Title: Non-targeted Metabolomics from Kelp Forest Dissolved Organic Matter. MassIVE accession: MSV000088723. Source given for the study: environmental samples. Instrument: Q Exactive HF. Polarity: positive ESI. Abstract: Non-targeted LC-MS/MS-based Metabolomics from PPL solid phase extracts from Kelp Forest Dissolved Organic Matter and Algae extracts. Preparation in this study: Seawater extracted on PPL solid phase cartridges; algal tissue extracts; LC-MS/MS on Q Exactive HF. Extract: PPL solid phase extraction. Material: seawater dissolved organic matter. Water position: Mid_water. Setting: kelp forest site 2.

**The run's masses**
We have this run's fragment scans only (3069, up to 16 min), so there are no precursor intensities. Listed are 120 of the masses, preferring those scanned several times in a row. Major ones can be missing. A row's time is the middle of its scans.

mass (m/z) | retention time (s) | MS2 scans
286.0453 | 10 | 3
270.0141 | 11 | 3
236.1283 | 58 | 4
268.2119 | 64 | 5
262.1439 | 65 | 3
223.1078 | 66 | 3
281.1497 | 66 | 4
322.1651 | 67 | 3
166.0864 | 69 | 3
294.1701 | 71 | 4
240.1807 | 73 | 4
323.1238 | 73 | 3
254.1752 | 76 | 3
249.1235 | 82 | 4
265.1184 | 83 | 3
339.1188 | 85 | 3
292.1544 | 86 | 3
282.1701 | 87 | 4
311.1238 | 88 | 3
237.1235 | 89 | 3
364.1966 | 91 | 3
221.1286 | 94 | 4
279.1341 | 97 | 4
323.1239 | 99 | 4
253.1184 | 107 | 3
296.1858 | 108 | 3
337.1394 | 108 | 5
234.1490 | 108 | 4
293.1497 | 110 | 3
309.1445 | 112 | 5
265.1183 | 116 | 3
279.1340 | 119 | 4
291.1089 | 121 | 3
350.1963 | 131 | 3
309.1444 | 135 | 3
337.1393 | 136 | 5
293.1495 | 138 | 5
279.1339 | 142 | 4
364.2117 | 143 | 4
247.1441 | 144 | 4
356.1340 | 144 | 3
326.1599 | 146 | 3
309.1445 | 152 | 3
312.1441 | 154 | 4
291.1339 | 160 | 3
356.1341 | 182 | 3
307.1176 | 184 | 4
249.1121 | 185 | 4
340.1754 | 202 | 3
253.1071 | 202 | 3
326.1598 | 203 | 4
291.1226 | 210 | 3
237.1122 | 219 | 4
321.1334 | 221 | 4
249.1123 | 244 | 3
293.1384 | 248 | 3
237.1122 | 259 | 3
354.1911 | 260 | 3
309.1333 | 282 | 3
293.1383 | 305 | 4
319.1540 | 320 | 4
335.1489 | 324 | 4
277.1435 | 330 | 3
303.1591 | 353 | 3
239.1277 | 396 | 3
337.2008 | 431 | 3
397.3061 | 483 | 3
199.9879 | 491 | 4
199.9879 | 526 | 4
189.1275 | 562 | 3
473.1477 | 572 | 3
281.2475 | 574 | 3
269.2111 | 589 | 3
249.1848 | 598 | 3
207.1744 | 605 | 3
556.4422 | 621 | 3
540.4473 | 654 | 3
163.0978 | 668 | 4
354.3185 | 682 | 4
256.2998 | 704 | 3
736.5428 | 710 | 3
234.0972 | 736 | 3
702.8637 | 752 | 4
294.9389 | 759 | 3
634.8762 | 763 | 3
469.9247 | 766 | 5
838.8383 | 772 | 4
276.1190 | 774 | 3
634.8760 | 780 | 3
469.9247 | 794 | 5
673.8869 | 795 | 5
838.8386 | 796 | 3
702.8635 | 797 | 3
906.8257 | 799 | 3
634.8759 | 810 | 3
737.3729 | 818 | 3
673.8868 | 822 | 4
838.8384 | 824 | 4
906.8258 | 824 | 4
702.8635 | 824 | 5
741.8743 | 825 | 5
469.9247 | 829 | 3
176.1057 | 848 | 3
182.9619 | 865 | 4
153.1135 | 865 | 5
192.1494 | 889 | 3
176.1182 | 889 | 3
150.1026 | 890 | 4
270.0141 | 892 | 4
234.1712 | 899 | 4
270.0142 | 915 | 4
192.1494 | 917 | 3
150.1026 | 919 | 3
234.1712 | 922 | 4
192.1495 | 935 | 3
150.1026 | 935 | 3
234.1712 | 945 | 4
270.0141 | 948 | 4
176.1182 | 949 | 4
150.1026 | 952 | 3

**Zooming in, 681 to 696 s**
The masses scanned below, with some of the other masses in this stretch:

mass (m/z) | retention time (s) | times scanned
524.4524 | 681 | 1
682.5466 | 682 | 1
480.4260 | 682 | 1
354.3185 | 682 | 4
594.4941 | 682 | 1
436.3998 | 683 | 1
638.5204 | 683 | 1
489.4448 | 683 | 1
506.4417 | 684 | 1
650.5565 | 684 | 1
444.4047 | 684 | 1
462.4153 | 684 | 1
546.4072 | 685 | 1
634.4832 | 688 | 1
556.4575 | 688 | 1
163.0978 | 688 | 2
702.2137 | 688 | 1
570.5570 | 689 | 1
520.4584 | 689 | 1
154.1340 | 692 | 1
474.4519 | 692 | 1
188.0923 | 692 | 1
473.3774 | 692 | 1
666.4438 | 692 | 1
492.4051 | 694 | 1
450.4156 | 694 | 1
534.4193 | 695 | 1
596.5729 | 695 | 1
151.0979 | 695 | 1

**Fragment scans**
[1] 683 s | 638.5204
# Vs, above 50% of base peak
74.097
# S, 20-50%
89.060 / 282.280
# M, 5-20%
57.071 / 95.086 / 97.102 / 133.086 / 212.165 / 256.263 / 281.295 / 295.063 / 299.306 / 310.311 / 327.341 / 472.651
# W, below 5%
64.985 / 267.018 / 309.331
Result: The ion is C34H72NO9+. Confidence 0.96. Likely class: Organooxygen compounds. A better scan would help confirm this.
Peaks:
  57.071 C4H9+
  95.086 C7H11+
  97.102 C7H13+
  212.165 C12H22NO2+
  256.263 C16H34NO+
  282.280 C18H36NO+
  310.311 C20H40NO+

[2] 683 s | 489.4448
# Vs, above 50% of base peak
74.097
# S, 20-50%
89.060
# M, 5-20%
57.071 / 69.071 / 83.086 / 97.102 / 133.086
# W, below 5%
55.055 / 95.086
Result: By mass alone: 133.086 C6H13O3+, 97.102 C7H13+, 89.060 C4H9O2+, 83.086 C6H11+, 74.097 C4H12N+. Often a marker: 89.060 (polyethylene glycol unit); isomers are possible. Formula: undetermined. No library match.

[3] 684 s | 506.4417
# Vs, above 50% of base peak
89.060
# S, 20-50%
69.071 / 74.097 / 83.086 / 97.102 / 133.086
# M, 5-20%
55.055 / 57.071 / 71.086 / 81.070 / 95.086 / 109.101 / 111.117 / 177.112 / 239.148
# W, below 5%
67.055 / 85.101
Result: The ion is C28H60NO6+. Confidence 1.00. Likely class: Organooxygen compounds.
Peaks:
  55.055 C4H7+
  57.071 C4H9+
  67.055 C5H7+
  69.071 C5H9+
  71.086 C5H11+
  81.070 C6H9+
  83.086 C6H11+
  85.101 C6H13+
  95.086 C7H11+
  97.102 C7H13+
  109.101 C8H13+
  111.117 C8H15+

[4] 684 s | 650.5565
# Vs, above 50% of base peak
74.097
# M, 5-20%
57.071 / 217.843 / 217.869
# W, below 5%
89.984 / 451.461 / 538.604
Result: By mass alone: 74.097 C4H12N+. Ranked ion formulas (unconfirmed): C36H76NO8+ 0.20. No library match.

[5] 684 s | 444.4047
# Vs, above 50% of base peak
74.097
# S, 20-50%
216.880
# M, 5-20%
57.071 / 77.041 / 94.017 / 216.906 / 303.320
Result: The ion is C26H54NO4+. Another ion of the same compound would help confirm this. Confidence 0.93.
Peaks:
  57.071 C4H9+
  74.097 C4H12N+

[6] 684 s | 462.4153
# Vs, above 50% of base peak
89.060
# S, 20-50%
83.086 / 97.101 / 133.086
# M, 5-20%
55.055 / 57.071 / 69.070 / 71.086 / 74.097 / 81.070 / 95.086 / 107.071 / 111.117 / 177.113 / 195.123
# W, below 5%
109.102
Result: [M+NH4]+ of C26H52O5; a weak lead is 2-[2-[2-(2-octadec-9-enoxyethoxy)ethoxy]ethoxy]ethanol, CCCCCCCCC=CCCCCCCCCOCCOCCOCCOCCO or something close to it. Confidence 0.63. Likely class: Organooxygen compounds.
Peaks:
  55.055 C4H7+
  57.071 C4H9+
  69.070 C5H9+
  71.086 C5H11+
  81.070 C6H9+
  83.086 C6H11+
  95.086 C7H11+
  97.101 C7H13+
  107.071 C4H11O3+
  109.102 C8H13+
  111.117 C8H15+
  195.123 C8H19O5+

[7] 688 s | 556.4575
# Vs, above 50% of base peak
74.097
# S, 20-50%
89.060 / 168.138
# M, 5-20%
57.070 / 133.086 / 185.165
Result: By mass alone: 133.086 C6H13O3+, 89.060 C4H9O2+, 74.097 C4H12N+, 57.070 C4H9+. Often a marker: 89.060 (polyethylene glycol unit); isomers are possible. Formula: undetermined. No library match.

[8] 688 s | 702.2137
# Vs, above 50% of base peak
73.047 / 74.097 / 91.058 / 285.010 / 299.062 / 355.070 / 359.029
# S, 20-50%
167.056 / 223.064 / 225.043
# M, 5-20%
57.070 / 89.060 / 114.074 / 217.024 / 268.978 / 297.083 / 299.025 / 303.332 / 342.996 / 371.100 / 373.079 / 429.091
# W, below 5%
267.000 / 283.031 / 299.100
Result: Reads as siloxane background ion. Confidence 0.95.

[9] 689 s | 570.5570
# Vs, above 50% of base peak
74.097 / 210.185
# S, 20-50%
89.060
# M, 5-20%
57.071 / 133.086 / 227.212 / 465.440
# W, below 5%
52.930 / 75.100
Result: By mass alone: 133.086 C6H13O3+, 89.060 C4H9O2+, 74.097 C4H12N+. Often a marker: 133.086 (polyethylene glycol unit), 89.060 (polyethylene glycol unit); isomers are possible. Formula: undetermined. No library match.

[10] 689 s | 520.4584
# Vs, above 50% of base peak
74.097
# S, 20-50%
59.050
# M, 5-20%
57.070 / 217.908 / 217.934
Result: By mass alone: 74.097 C4H12N+, 57.070 C4H9+. Ranked ion formulas (unconfirmed): C29H62NO6+ 0.24. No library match.

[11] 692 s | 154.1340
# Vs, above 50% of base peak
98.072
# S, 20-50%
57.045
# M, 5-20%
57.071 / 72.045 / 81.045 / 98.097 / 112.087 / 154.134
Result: Ion C8H16N3+, likely [M+H]+ of C8H15N3; structure open. Confidence 0.94.
Peaks:
  57.045 C2H5N2+ loss of C6H11N
  57.071 C4H9+ loss of C4H7N3
  81.045 C4H5N2+ loss of C4H11N
  98.072 C4H8N3+ loss of C4H8
  98.097 C6H12N+ loss of C2H4N2
  112.087 C5H10N3+ loss of C3H6
  154.134 C8H16N3+ (precursor)

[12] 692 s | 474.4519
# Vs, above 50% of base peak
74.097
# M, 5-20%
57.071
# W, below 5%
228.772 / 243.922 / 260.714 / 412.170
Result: Best ion formula, uncertain: C28H60NO4+. Confidence 0.79. Likely class: Glycerolipids.
Peaks:
  57.071 C4H9+

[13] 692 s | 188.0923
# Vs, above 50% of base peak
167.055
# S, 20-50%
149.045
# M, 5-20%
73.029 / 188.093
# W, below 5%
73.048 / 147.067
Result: Reads as siloxane background ion. Confidence 0.95.

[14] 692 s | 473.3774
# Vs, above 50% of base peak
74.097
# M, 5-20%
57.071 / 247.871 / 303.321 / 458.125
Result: By mass alone: 74.097 C4H12N+. Ranked ion formulas (unconfirmed): C26H53N2O3S+ 0.12. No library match.

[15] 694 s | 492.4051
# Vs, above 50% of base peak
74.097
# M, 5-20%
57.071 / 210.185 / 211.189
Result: Ranked ion formulas (unconfirmed): C30H54NO4+ 0.66. If right, neutral C30H53NO4, [M+H]+. Under C30H54NO4+: peaks explained: 210.185 C13H24NO+, 74.097 C4H12N+, 57.071 C4H9+. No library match.

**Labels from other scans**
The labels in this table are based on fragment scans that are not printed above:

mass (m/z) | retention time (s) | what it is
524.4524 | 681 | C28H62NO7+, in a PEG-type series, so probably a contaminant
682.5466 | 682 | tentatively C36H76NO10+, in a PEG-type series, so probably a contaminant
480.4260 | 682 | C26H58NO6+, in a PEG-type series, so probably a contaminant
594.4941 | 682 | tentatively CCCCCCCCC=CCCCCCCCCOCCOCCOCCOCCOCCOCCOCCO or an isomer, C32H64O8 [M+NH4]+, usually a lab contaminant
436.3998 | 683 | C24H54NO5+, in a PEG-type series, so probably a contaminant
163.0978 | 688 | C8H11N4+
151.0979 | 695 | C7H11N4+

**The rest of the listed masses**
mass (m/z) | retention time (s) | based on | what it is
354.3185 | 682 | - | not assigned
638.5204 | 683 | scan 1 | probably C34H72NO9+, in a PEG-type series, so probably a contaminant
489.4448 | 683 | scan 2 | not assigned
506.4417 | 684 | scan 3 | C28H60NO6+, in a PEG-type series, so probably a contaminant
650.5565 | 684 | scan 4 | not assigned
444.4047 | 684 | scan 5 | probably C26H54NO4+
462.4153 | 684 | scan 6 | tentatively 2-[2-[2-(2-octadec-9-enoxyethoxy)ethoxy]ethoxy]ethanol or an isomer, C26H52O5 [M+NH4]+, usually a lab contaminant
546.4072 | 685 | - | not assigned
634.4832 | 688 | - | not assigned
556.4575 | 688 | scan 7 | not assigned
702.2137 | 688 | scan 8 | probably a siloxane background ion
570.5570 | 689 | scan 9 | not assigned
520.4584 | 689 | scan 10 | not assigned
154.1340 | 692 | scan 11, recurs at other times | probably C8H15N3 [M+H]+ (perhaps background, or a peak's tail)
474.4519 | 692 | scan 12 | tentatively C28H60NO4+
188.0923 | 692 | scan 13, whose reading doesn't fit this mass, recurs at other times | not assigned (perhaps background, or a peak's tail)
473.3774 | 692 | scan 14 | not assigned
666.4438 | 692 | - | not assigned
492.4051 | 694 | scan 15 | not assigned
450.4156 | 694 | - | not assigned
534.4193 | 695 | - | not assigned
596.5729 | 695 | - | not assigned